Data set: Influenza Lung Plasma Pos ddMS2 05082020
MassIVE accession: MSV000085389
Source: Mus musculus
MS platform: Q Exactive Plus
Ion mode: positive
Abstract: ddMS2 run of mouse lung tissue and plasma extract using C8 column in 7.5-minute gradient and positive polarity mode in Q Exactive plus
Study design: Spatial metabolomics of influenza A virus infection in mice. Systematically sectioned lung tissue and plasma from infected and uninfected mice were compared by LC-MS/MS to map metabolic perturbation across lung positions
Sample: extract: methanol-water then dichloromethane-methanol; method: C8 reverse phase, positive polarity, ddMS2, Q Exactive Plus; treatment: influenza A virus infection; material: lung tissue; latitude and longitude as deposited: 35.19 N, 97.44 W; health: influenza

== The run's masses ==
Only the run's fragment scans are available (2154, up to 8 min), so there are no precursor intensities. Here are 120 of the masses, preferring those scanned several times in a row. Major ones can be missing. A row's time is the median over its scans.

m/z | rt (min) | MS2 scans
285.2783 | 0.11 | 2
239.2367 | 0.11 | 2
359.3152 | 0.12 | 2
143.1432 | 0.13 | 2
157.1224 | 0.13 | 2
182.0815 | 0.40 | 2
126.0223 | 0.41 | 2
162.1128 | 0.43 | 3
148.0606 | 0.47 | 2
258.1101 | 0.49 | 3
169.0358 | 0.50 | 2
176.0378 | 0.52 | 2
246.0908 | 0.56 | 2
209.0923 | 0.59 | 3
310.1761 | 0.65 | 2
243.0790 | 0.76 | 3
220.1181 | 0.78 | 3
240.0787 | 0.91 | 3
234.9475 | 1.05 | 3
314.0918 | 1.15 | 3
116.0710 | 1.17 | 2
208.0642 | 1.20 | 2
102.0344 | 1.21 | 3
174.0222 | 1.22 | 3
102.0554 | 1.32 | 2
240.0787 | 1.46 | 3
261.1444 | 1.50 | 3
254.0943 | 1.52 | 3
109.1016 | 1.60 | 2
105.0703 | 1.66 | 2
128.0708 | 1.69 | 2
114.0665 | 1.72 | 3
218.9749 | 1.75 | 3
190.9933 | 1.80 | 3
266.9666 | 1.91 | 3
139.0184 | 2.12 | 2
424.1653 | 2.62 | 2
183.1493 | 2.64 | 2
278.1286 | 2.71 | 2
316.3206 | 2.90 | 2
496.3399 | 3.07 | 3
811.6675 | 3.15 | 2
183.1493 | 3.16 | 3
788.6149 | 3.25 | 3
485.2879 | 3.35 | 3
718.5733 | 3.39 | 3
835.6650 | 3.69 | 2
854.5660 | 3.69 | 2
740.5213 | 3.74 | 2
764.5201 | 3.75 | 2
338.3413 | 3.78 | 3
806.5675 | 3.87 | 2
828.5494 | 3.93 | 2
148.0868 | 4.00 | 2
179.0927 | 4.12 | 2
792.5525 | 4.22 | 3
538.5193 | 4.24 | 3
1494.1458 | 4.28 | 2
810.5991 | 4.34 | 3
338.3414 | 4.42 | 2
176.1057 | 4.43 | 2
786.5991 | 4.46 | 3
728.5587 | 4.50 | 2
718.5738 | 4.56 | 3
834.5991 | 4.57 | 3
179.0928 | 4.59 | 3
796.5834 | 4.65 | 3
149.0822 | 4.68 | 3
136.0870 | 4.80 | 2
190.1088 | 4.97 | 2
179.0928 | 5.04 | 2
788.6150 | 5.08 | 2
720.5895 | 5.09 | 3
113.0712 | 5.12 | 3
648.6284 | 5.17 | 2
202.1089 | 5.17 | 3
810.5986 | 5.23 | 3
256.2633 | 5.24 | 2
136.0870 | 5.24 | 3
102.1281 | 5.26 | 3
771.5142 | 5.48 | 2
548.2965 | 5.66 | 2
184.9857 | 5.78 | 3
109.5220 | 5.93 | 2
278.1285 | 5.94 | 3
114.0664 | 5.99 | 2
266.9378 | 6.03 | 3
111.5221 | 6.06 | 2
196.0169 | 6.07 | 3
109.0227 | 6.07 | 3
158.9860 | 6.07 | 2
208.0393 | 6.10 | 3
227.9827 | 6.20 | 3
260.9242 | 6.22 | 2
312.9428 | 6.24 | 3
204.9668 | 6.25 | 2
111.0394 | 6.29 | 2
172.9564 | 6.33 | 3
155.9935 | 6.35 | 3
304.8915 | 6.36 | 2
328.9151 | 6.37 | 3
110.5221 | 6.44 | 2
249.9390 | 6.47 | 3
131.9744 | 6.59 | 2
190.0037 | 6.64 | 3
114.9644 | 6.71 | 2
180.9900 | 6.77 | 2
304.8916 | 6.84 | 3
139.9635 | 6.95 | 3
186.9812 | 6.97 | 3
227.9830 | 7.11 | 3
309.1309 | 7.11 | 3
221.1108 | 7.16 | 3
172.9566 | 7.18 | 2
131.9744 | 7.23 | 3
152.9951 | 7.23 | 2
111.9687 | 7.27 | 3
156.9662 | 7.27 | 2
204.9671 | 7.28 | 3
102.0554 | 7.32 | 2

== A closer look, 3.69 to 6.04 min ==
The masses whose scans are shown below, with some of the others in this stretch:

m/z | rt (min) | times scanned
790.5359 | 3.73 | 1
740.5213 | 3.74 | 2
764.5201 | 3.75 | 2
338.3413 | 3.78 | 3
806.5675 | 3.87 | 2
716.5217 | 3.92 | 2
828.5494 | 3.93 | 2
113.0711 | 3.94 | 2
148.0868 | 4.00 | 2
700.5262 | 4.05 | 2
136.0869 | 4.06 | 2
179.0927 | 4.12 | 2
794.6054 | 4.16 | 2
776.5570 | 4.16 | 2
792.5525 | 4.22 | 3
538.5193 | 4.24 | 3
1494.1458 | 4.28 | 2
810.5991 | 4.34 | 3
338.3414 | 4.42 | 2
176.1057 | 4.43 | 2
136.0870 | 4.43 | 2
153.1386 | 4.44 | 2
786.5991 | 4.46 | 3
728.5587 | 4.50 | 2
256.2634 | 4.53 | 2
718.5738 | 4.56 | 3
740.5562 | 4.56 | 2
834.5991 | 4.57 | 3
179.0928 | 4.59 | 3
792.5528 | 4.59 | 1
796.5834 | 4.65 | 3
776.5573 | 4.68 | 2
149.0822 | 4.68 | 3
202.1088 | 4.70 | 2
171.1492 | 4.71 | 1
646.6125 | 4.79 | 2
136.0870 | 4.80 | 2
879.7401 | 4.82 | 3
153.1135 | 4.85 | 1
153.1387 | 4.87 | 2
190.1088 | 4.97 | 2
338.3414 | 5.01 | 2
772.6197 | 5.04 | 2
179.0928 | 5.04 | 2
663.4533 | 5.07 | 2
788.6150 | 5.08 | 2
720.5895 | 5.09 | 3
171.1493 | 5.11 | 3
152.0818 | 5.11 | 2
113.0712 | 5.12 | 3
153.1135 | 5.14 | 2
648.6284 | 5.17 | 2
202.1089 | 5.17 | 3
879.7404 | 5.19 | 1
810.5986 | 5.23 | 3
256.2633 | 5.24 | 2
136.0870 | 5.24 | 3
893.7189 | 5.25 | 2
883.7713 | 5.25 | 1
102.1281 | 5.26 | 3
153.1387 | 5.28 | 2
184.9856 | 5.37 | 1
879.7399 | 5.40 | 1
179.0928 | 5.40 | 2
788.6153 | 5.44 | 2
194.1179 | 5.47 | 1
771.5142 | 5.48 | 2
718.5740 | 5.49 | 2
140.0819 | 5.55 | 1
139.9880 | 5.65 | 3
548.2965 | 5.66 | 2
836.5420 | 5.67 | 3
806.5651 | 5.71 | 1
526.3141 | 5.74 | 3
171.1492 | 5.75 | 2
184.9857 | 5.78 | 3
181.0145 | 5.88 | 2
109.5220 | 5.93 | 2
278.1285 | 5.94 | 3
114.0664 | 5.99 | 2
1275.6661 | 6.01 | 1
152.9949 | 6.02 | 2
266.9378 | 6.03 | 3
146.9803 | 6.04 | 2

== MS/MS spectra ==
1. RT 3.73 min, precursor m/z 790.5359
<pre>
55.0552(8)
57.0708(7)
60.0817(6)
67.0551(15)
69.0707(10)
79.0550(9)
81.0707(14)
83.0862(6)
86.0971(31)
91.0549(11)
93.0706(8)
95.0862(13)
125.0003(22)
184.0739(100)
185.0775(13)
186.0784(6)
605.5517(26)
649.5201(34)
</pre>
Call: Best ion formula, uncertain: C45H77NO8P+. (p = 0.86). Class: Glycerophospholipids.
Annotated peaks: m/z 605.5517 C39H73O4+ (loss of C6H4NO4P); m/z 184.0739 C5H15NO4P+; m/z 125.0003 C2H6O4P+; m/z 95.0862 C7H11+; m/z 93.0706 C7H9+; m/z 91.0549 C7H7+; m/z 86.0971 C5H12N+; m/z 83.0862 C6H11+; m/z 81.0707 C6H9+; m/z 79.0550 C6H7+; m/z 69.0707 C5H9+; m/z 67.0551 C5H7+; m/z 60.0817 C3H10N+; m/z 57.0708 C4H9+; m/z 55.0552 C4H7+

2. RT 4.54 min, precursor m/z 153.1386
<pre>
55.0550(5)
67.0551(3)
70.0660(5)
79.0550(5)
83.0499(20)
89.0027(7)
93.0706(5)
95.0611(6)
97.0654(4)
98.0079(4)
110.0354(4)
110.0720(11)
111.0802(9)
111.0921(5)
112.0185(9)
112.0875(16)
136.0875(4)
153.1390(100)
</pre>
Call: The ion is C9H17N2+. Another ion of the same compound would help confirm this.

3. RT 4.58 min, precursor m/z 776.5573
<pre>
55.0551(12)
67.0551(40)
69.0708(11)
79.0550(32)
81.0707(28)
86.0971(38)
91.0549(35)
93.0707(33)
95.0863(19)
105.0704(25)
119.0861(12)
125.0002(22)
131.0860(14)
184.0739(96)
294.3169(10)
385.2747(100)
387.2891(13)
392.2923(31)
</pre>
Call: Best ion formula, uncertain: C45H79NO7P+. (p = 0.85). Class: Glycerophospholipids.
Annotated peaks: m/z 294.3169 C20H40N+; m/z 184.0739 C5H15NO4P+; m/z 131.0860 C10H11+; m/z 125.0002 C2H6O4P+; m/z 119.0861 C9H11+; m/z 105.0704 C8H9+; m/z 95.0863 C7H11+; m/z 93.0707 C7H9+; m/z 91.0549 C7H7+; m/z 86.0971 C5H12N+; m/z 81.0707 C6H9+; m/z 79.0550 C6H7+; m/z 69.0708 C5H9+; m/z 67.0551 C5H7+; m/z 55.0551 C4H7+

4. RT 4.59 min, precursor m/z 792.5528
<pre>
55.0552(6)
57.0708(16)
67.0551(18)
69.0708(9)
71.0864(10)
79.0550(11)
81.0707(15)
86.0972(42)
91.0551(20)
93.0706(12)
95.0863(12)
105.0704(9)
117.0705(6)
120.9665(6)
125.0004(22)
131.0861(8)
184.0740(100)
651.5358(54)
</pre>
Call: Best ion formula, uncertain: C45H79NO8P+. (p = 0.85).
Annotated peaks: m/z 184.0740 C5H15NO4P+; m/z 131.0861 C10H11+; m/z 125.0004 C2H6O4P+; m/z 117.0705 C9H9+; m/z 105.0704 C8H9+; m/z 95.0863 C7H11+; m/z 93.0706 C7H9+; m/z 91.0551 C7H7+; m/z 86.0972 C5H12N+; m/z 81.0707 C6H9+; m/z 79.0550 C6H7+; m/z 71.0864 C5H11+; m/z 69.0708 C5H9+; m/z 67.0551 C5H7+; m/z 57.0708 C4H9+; m/z 55.0552 C4H7+

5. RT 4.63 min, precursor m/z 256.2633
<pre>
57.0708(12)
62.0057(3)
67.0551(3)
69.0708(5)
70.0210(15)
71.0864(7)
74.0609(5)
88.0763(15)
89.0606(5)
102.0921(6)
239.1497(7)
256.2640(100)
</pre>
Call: Tentatively Palmitamide, CCCCCCCCCCCCCCCC(N)=O or a related isomer (C16H33NO, [M+H]+). (p = 0.55). Class: Fatty Acyls.
Annotated peaks: m/z 256.2640 precursor; m/z 102.0921 C5H12NO+ (loss of C11H22); m/z 88.0763 C4H10NO+ (loss of C12H24); m/z 74.0609 C3H8NO+ (loss of C13H26); m/z 71.0864 C5H11+ (loss of C11H23NO); m/z 69.0708 C5H9+ (loss of C11H25NO); m/z 67.0551 C5H7+; m/z 57.0708 C4H9+ (loss of C12H25NO)

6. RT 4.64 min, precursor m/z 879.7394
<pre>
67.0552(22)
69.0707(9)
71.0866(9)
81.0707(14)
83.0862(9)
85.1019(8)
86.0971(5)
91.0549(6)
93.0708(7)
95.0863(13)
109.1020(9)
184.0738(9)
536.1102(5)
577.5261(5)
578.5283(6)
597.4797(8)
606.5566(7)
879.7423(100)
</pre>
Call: By mass alone: 109.1020 C8H13+, 95.0863 C7H11+, 93.0708 C7H9+, 91.0549 C7H7+, 86.0971 C5H12N+, 85.1019 C6H13+, 83.0862 C6H11+, 81.0707 C6H9+, 71.0866 C5H11+, 69.0707 C5H9+, 67.0552 C5H7+.

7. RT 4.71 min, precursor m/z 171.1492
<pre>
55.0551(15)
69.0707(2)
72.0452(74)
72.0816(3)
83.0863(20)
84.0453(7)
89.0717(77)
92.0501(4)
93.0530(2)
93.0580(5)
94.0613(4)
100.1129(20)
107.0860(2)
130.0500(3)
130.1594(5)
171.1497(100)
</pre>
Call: Ion C9H19N2O+, likely [M+H]+ of C9H18N2O; structure open. (p = 0.87).
Annotated peaks: m/z 171.1497 precursor; m/z 100.1129 C6H14N+ (loss of C3H5NO); m/z 92.0501 C6H6N+; m/z 89.0717 C3H9N2O+ (loss of C6H10); m/z 84.0453 C4H6NO+ (loss of C5H13N); m/z 83.0863 C6H11+ (loss of C3H8N2O); m/z 72.0452 C3H6NO+ (loss of C6H13N); m/z 55.0551 C4H7+ (loss of C5H12N2O)
Chance of each structure for C9H18N2O [M+H]+: 27% 3-Cyclohexyl-1,1-dimethylurea, CN(C)C(=O)NC1CCCCC1; 73% something else

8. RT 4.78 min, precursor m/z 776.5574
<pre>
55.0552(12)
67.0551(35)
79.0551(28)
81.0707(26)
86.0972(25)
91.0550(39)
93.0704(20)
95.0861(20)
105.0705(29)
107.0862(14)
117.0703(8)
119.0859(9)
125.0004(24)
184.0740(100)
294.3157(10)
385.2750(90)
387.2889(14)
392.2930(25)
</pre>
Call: Best ion formula, uncertain: C45H79NO7P+. (p = 0.85). Class: Glycerophospholipids.
Annotated peaks: m/z 392.2930 C24H40O4+•; m/z 184.0740 C5H15NO4P+; m/z 125.0004 C2H6O4P+; m/z 119.0859 C9H11+; m/z 117.0703 C9H9+; m/z 107.0862 C8H11+; m/z 105.0705 C8H9+; m/z 95.0861 C7H11+; m/z 93.0704 C7H9+; m/z 91.0550 C7H7+; m/z 86.0972 C5H12N+; m/z 81.0707 C6H9+; m/z 79.0551 C6H7+; m/z 67.0551 C5H7+; m/z 55.0552 C4H7+

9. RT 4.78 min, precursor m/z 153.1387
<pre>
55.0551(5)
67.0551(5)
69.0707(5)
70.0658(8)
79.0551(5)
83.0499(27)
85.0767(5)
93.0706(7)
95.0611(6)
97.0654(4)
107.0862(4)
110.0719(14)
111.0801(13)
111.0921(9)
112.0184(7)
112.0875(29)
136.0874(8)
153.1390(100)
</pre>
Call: Best ion formula, uncertain: C9H17N2+. This scan alone may not settle the call.

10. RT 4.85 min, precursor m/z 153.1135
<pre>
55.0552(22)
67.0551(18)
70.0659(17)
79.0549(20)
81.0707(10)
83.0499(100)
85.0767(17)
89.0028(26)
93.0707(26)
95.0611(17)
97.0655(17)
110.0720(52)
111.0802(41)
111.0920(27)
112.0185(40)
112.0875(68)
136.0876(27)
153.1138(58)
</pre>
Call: The ion is C7H13N4+. (p = 0.94).
Annotated peaks: m/z 153.1138 precursor; m/z 136.0876 C7H10N3+ (loss of NH3); m/z 112.0875 C5H10N3+ (loss of C2H3N); m/z 111.0920 C6H11N2+ (loss of CH2N2); m/z 110.0720 C5H8N3+ (loss of C2H5N); m/z 95.0611 C5H7N2+ (loss of C2H6N2); m/z 85.0767 C4H9N2+ (loss of C3H4N2); m/z 70.0659 C4H8N+ (loss of C3H5N3); m/z 67.0551 C5H7+ (loss of C2H6N4); m/z 55.0552 C4H7+ (loss of C3H6N4)

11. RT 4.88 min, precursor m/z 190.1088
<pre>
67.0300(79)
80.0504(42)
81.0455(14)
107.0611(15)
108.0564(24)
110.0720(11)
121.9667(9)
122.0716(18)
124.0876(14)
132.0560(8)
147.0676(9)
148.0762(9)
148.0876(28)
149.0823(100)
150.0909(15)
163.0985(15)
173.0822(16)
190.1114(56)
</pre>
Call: Precursor loses NH3 to 173.0822, HCN to 163.0985. By mass alone: 163.0985 C8H11N4+, 148.0876 C8H10N3+, 147.0676 C7H7N4+, 132.0560 C7H6N3+, 124.0876 C6H10N3+, 122.0716 C6H8N3+, 110.0720 C5H8N3+, 108.0564 C5H6N3+, 107.0611 C6H7N2+, 81.0455 C4H5N2+, 67.0300 C3H3N2+.

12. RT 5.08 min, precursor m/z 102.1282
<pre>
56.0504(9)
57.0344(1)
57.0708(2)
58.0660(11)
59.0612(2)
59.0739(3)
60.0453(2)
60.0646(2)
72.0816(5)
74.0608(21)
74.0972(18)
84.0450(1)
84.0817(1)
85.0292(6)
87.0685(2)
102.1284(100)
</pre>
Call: The ion is C6H16N+.

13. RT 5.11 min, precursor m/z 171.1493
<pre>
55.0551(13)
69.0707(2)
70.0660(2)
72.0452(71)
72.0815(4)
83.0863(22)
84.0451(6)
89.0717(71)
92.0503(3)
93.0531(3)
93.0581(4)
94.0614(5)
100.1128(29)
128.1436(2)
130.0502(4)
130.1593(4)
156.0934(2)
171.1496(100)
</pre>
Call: Ion C9H19N2O+, likely [M+H]+ of C9H18N2O; structure open. (p = 0.77).
Annotated peaks: m/z 171.1496 precursor; m/z 100.1128 C6H14N+ (loss of C3H5NO); m/z 92.0503 C6H6N+; m/z 89.0717 C3H9N2O+ (loss of C6H10); m/z 84.0451 C4H6NO+ (loss of C5H13N); m/z 83.0863 C6H11+ (loss of C3H8N2O); m/z 72.0815 C4H10N+ (loss of C5H9NO); m/z 72.0452 C3H6NO+ (loss of C6H13N); m/z 55.0551 C4H7+ (loss of C5H12N2O)

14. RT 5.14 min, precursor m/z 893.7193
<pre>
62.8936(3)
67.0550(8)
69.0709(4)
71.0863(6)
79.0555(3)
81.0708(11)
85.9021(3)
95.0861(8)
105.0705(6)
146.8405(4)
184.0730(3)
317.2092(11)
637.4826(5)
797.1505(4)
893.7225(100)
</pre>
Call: By mass alone: 105.0705 C8H9+, 95.0861 C7H11+, 81.0708 C6H9+, 71.0863 C5H11+, 69.0709 C5H9+, 67.0550 C5H7+.

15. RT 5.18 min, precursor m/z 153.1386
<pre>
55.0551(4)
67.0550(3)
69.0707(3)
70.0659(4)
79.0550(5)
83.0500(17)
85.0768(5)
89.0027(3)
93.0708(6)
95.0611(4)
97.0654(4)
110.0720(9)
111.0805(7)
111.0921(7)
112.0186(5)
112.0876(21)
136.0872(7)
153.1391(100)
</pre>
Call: Best ion formula, uncertain: C9H17N2+. This scan alone may not settle the call.

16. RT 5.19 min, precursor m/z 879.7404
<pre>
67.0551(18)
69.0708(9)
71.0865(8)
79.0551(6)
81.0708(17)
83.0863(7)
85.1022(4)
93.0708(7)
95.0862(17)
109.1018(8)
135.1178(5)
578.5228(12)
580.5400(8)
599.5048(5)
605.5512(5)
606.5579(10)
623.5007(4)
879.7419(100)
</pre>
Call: Ion C55H100NaO6+, likely [M+Na]+ of C55H100O6; structure open. (p = 0.86). Class: Glycerolipids. This scan alone may not settle the call.
Annotated peaks: m/z 879.7419 precursor; m/z 605.5512 C37H74NaO4+; m/z 135.1178 C10H15+; m/z 109.1018 C8H13+; m/z 95.0862 C7H11+; m/z 93.0708 C7H9+; m/z 85.1022 C6H13+; m/z 83.0863 C6H11+; m/z 81.0708 C6H9+; m/z 79.0551 C6H7+; m/z 71.0865 C5H11+; m/z 69.0708 C5H9+; m/z 67.0551 C5H7+

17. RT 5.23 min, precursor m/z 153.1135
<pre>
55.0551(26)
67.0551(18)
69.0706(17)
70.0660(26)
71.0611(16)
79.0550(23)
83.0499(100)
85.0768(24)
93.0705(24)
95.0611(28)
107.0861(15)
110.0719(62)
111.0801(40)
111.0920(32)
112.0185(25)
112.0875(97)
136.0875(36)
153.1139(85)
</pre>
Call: The ion is C7H13N4+. (p = 0.94).
Annotated peaks: m/z 153.1139 precursor; m/z 136.0875 C7H10N3+ (loss of NH3); m/z 112.0875 C5H10N3+ (loss of C2H3N); m/z 111.0920 C6H11N2+ (loss of CH2N2); m/z 110.0719 C5H8N3+ (loss of C2H5N); m/z 95.0611 C5H7N2+ (loss of C2H6N2); m/z 85.0768 C4H9N2+ (loss of C3H4N2); m/z 71.0611 C3H7N2+ (loss of C4H6N2); m/z 70.0660 C4H8N+ (loss of C3H5N3); m/z 69.0706 C5H9+ (loss of C2H4N4); m/z 67.0551 C5H7+ (loss of C2H6N4); m/z 55.0551 C4H7+ (loss of C3H6N4)

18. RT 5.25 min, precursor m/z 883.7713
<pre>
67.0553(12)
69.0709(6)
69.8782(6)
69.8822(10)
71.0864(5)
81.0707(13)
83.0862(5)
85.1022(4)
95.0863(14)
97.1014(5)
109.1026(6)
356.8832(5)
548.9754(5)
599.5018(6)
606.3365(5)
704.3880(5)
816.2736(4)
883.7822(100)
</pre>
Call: Ion C55H104NaO6+, likely [M+Na]+ of C55H104O6; structure open. (p = 0.88).
Annotated peaks: m/z 883.7822 precursor; m/z 109.1026 C8H13+; m/z 97.1014 C7H13+; m/z 95.0863 C7H11+; m/z 85.1022 C6H13+; m/z 83.0862 C6H11+; m/z 81.0707 C6H9+; m/z 71.0864 C5H11+; m/z 69.0709 C5H9+; m/z 67.0553 C5H7+

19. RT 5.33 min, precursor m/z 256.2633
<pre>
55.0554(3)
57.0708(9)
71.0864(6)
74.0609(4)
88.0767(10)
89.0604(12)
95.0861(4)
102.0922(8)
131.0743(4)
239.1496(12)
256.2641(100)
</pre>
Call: The ion is C16H34NO+. (p = 1.00). Class: Fatty Acyls.
Annotated peaks: m/z 256.2641 precursor; m/z 102.0922 C5H12NO+ (loss of C11H22); m/z 95.0861 C7H11+; m/z 88.0767 C4H10NO+ (loss of C12H24); m/z 74.0609 C3H8NO+ (loss of C13H26); m/z 71.0864 C5H11+ (loss of C11H23NO); m/z 57.0708 C4H9+ (loss of C12H25NO); m/z 55.0554 C4H7+

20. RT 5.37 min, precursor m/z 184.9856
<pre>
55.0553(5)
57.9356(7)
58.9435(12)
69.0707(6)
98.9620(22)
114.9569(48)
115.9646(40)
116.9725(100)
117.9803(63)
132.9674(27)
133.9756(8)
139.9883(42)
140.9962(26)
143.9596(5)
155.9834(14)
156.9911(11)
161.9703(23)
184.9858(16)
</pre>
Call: Reads as inorganic or metal-containing ion. (p = 0.80)

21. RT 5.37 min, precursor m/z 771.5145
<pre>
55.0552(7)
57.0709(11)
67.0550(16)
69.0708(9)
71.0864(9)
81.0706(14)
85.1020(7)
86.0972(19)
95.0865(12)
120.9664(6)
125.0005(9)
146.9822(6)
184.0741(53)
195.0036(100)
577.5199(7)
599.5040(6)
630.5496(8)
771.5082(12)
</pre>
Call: By mass alone: 95.0865 C7H11+, 86.0972 C5H12N+, 85.1020 C6H13+, 81.0706 C6H9+, 71.0864 C5H11+, 69.0708 C5H9+, 67.0550 C5H7+, 57.0709 C4H9+, 55.0552 C4H7+.

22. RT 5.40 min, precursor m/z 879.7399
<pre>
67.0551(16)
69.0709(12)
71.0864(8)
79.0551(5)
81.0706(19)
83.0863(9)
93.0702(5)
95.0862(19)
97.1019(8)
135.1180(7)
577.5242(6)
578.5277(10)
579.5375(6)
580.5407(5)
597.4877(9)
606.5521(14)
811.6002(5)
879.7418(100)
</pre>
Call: Ion C55H100NaO6+, likely [M+Na]+ of C55H100O6; structure open. (p = 0.86). Class: Glycerolipids. This scan alone may not settle the call.
Annotated peaks: m/z 879.7418 precursor; m/z 597.4877 C37H66NaO4+; m/z 577.5242 C37H69O4+; m/z 135.1180 C10H15+; m/z 97.1019 C7H13+; m/z 95.0862 C7H11+; m/z 93.0702 C7H9+; m/z 83.0863 C6H11+; m/z 81.0706 C6H9+; m/z 79.0551 C6H7+; m/z 71.0864 C5H11+; m/z 69.0709 C5H9+; m/z 67.0551 C5H7+

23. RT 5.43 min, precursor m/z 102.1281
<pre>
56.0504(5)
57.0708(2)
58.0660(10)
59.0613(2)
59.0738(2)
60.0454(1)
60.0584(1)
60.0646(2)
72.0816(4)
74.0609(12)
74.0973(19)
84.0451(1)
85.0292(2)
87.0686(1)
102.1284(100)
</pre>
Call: Likely Triethylamine, CCN(CC)CC (C6H15N, [M+H]+). (p = 0.74). Class: Organonitrogen compounds.
Annotated peaks: m/z 102.1284 precursor; m/z 74.0973 C4H12N+ (loss of C2H4); m/z 72.0816 C4H10N+ (loss of C2H6); m/z 58.0660 C3H8N+ (loss of C3H8); m/z 57.0708 C4H9+ (loss of C2H7N)
Chance of each structure for C6H15N [M+H]+: 74% Triethylamine, CCN(CC)CC; 26% something else

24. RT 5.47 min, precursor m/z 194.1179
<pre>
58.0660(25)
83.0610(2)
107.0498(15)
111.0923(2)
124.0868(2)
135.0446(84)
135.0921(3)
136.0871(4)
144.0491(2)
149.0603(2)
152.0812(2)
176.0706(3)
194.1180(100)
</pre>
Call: Ion C11H16NO2+, likely [M]+ of C11H16NO2; structure open. (p = 0.87).
Annotated peaks: m/z 194.1180 precursor; m/z 135.0446 C8H7O2+ (loss of C3H9N); m/z 107.0498 C7H7O+ (loss of C4H9NO); m/z 58.0660 C3H8N+ (loss of C8H8O2)
Chance of each structure for C11H16NO2 [M]+: 57% (4-carboxyphenyl)methyl-trimethylazanium, C[N+](C)(C)Cc1ccc(C(=O)O)cc1; 6% (3-carboxyphenyl)methyl-trimethylazanium, C[N+](C)(C)Cc1cccc(C(=O)O)c1; 37% something else

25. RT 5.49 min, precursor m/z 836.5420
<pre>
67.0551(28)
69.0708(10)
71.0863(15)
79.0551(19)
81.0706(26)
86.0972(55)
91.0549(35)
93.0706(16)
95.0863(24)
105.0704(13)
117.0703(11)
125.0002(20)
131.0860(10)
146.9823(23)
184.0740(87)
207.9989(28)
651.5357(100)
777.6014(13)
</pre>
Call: The ion is C46H79NO10P+. (p = 0.98). Class: Glycerophospholipids.
Annotated peaks: m/z 184.0740 C5H15NO4P+; m/z 131.0860 C10H11+; m/z 125.0002 C2H6O4P+; m/z 117.0703 C9H9+; m/z 105.0704 C8H9+; m/z 95.0863 C7H11+; m/z 93.0706 C7H9+; m/z 91.0549 C7H7+; m/z 86.0972 C5H12N+; m/z 81.0706 C6H9+; m/z 79.0551 C6H7+; m/z 71.0863 C5H11+; m/z 69.0708 C5H9+; m/z 67.0551 C5H7+

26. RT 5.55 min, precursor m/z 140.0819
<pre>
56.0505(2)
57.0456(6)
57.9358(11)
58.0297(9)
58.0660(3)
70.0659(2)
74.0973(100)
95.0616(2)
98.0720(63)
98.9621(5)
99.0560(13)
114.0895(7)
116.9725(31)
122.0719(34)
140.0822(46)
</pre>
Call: Ion C6H10N3O+, likely [M+H]+ of C6H9N3O; structure open.

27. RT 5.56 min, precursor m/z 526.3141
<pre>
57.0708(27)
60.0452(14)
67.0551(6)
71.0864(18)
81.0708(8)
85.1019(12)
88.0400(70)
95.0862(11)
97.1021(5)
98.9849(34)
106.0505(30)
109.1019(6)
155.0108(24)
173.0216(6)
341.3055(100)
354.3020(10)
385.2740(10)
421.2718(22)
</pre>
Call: The ion is C24H49NO9P+. (p = 1.00).
Annotated peaks: m/z 385.2740 C18H42O6P+ (loss of C6H7NO3); m/z 354.3020 C21H40NO3+ (loss of C3H9O6P); m/z 173.0216 C3H10O6P+; m/z 155.0108 C3H8O5P+; m/z 109.1019 C8H13+; m/z 106.0505 C3H8NO3+; m/z 98.9849 H4O4P+; m/z 97.1021 C7H13+; m/z 95.0862 C7H11+; m/z 88.0400 C3H6NO2+; m/z 85.1019 C6H13+; m/z 81.0708 C6H9+; m/z 71.0864 C5H11+; m/z 67.0551 C5H7+; m/z 60.0452 C2H6NO+; m/z 57.0708 C4H9+

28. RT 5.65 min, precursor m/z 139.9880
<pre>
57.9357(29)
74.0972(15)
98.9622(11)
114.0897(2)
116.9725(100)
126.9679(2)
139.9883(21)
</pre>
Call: Reads as inorganic or metal-containing ion. This scan alone may not settle the call. (p = 0.78)

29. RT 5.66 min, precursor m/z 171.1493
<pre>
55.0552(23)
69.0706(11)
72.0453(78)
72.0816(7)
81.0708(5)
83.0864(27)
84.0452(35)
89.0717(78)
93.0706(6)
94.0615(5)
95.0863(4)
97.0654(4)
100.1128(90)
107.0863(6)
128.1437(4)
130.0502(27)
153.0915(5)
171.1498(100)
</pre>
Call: Ion C9H19N2O+, likely [M+H]+ of C9H18N2O; structure open. (p = 0.82).
Annotated peaks: m/z 171.1498 precursor; m/z 128.1437 C8H18N+ (loss of HNCO); m/z 107.0863 C8H11+; m/z 100.1128 C6H14N+ (loss of C3H5NO); m/z 97.0654 C6H9O+ (loss of C3H10N2); m/z 95.0863 C7H11+ (loss of C2H8N2O); m/z 93.0706 C7H9+; m/z 89.0717 C3H9N2O+ (loss of C6H10); m/z 84.0452 C4H6NO+ (loss of C5H13N); m/z 83.0864 C6H11+ (loss of C3H8N2O); m/z 81.0708 C6H9+ (loss of C3H10N2O); m/z 72.0816 C4H10N+ (loss of C5H9NO); m/z 72.0453 C3H6NO+ (loss of C6H13N); m/z 69.0706 C5H9+ (loss of C4H10N2O); m/z 55.0552 C4H7+ (loss of C5H12N2O)

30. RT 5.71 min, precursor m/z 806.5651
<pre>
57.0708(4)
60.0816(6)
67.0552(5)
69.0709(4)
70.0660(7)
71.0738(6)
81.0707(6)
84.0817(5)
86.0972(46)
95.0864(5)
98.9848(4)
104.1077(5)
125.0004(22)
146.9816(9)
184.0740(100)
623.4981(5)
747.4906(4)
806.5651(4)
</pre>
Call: Likely the lipid PC 38:6 (C46H80NO8P, [M+H]+). (p = 0.80).
Annotated peaks: m/z 806.5651 precursor; m/z 184.0740 C5H15NO4P+; m/z 125.0004 C2H6O4P+; m/z 104.1077 C5H14NO+; m/z 95.0864 C7H11+; m/z 86.0972 C5H12N+; m/z 84.0817 C5H10N+; m/z 81.0707 C6H9+; m/z 70.0660 C4H8N+; m/z 67.0552 C5H7+; m/z 60.0816 C3H10N+

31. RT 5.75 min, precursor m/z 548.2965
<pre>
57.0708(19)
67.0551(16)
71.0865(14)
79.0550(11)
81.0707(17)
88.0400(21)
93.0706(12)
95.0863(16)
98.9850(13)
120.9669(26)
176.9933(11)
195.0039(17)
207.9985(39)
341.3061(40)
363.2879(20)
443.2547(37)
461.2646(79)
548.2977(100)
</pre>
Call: The ion is C24H48NNaO9P+. (p = 0.98). Class: Glycerophospholipids.
Annotated peaks: m/z 548.2977 precursor; m/z 443.2547 C21H41NaO6P+ (loss of C3H7NO3); m/z 363.2879 C21H40NaO3+ (loss of C3H8NO6P); m/z 341.3061 C21H41O3+; m/z 207.9985 C3H8NNaO6P+; m/z 195.0039 C3H9NaO6P+; m/z 176.9933 C3H7NaO5P+; m/z 95.0863 C7H11+; m/z 93.0706 C7H9+; m/z 88.0400 C3H6NO2+; m/z 81.0707 C6H9+; m/z 79.0550 C6H7+; m/z 71.0865 C5H11+; m/z 67.0551 C5H7+; m/z 57.0708 C4H9+

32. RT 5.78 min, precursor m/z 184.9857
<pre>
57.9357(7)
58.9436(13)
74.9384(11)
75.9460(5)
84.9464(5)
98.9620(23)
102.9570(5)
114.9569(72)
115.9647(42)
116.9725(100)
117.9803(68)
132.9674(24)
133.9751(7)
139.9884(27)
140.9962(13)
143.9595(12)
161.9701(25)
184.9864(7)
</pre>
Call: Reads as inorganic or metal-containing ion. (p = 0.80)

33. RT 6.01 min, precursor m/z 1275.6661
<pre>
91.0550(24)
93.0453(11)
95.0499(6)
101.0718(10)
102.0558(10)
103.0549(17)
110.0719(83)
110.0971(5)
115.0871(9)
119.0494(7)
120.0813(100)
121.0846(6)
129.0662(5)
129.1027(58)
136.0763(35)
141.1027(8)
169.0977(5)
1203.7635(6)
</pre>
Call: By mass alone: 136.0763 C8H10NO+, 129.0662 C5H9N2O2+, 120.0813 C8H10N+, 115.0871 C5H11N2O+, 110.0719 C5H8N3+, 103.0549 C8H7+, 102.0558 C4H8NO2+, 101.0718 C4H9N2O+, 95.0499 C6H7O+, 93.0453 C5H5N2+, 91.0550 C7H7+.

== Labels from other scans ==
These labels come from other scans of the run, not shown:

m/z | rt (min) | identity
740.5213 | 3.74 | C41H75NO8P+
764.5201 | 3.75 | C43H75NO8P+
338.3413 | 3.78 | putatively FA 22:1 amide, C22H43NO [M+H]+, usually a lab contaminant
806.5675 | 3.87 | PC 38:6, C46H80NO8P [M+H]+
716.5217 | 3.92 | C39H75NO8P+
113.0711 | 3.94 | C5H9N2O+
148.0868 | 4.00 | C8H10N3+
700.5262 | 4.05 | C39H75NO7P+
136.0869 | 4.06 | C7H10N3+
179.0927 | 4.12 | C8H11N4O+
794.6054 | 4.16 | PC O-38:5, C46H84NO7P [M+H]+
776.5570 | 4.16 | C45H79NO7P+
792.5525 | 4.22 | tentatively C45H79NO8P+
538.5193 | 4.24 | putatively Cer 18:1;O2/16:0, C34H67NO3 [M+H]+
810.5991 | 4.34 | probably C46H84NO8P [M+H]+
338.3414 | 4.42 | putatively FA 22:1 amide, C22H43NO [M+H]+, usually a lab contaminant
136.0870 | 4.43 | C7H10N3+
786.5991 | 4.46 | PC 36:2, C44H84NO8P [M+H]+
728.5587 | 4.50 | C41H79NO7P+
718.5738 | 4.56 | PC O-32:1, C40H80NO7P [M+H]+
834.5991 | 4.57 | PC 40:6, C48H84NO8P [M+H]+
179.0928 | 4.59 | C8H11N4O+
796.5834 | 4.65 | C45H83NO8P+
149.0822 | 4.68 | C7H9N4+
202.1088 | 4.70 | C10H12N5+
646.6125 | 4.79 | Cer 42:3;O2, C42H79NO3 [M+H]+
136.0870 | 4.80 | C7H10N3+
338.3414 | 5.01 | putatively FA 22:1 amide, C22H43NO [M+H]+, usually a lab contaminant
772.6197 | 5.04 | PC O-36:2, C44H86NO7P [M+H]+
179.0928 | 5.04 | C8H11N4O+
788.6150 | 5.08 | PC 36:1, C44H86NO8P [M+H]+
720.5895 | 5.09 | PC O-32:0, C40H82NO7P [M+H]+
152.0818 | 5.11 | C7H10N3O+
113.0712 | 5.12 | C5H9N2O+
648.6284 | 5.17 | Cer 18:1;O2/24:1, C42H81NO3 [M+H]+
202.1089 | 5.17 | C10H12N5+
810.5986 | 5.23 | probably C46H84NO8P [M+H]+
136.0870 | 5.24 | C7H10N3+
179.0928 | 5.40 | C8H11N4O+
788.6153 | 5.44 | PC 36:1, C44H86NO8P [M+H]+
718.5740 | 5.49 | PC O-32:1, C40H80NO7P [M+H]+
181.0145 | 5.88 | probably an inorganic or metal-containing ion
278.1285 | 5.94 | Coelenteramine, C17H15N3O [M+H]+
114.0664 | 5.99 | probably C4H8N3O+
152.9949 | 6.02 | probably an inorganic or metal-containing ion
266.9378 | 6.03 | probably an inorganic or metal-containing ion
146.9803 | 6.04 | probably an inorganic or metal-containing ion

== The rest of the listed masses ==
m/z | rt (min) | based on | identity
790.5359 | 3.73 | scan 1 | tentatively C45H77NO8P+
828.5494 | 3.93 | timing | probably [M+Na]+ of the molecule that gives 806.5675 (PC 38:6)
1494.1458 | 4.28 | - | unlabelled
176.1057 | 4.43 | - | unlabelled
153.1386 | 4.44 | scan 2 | probably C9H17N2+
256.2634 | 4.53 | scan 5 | tentatively Palmitamide or an isomer, C16H33NO [M+H]+, usually a lab contaminant
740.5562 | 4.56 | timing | probably [M+Na]+ of the molecule that gives 718.5738 (PC O-32:1)
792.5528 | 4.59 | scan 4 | tentatively C45H79NO8P+
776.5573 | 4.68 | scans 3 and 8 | tentatively C45H79NO7P+
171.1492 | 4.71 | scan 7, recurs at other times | probably C9H18N2O [M+H]+ (perhaps background, or a peak's tail)
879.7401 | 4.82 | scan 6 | unlabelled
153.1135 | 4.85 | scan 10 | C7H13N4+
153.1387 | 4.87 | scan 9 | tentatively C9H17N2+
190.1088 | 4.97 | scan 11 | unlabelled
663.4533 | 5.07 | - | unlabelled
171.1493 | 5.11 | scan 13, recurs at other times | probably C9H18N2O [M+H]+ (perhaps background, or a peak's tail)
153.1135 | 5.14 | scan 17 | C7H13N4+
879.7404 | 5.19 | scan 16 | probably C55H100O6 [M+Na]+
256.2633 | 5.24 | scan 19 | C16H34NO+
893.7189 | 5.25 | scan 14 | unlabelled
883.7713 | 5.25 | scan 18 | probably C55H104O6 [M+Na]+
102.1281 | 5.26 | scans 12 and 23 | likely Triethylamine, C6H15N [M+H]+, usually a lab contaminant
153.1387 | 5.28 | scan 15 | tentatively C9H17N2+
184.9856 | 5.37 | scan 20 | probably an inorganic or metal-containing ion
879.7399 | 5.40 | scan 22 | probably C55H100O6 [M+Na]+
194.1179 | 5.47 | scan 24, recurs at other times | probably C11H16NO2 [M]+ (perhaps background, or a peak's tail)
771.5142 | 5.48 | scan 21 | unlabelled
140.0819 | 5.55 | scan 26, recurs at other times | probably C6H9N3O [M+H]+ (perhaps background, or a peak's tail)
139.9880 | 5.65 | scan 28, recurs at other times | probably an inorganic or metal-containing ion (perhaps background, or a peak's tail)
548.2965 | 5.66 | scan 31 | C24H48NNaO9P+
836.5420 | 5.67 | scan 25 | C46H79NO10P+
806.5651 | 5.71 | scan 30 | likely PC 38:6, C46H80NO8P [M+H]+
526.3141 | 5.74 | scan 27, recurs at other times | C24H49NO9P+ (perhaps background, or a peak's tail)
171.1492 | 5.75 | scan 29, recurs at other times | probably C9H18N2O [M+H]+ (perhaps background, or a peak's tail)
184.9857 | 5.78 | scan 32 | probably an inorganic or metal-containing ion
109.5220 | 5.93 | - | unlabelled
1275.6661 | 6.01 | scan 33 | unlabelled

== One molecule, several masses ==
- At 3.87 min, 2 masses probably come from one molecule, PC 38:6 (C46H80NO8P): 806.5675 [M+H]+ and 828.5494 [M+Na]+.
- At 4.56 min, 2 masses probably come from one molecule, PC O-32:1 (C40H80NO7P): 718.5738 [M+H]+ and 740.5562 [M+Na]+.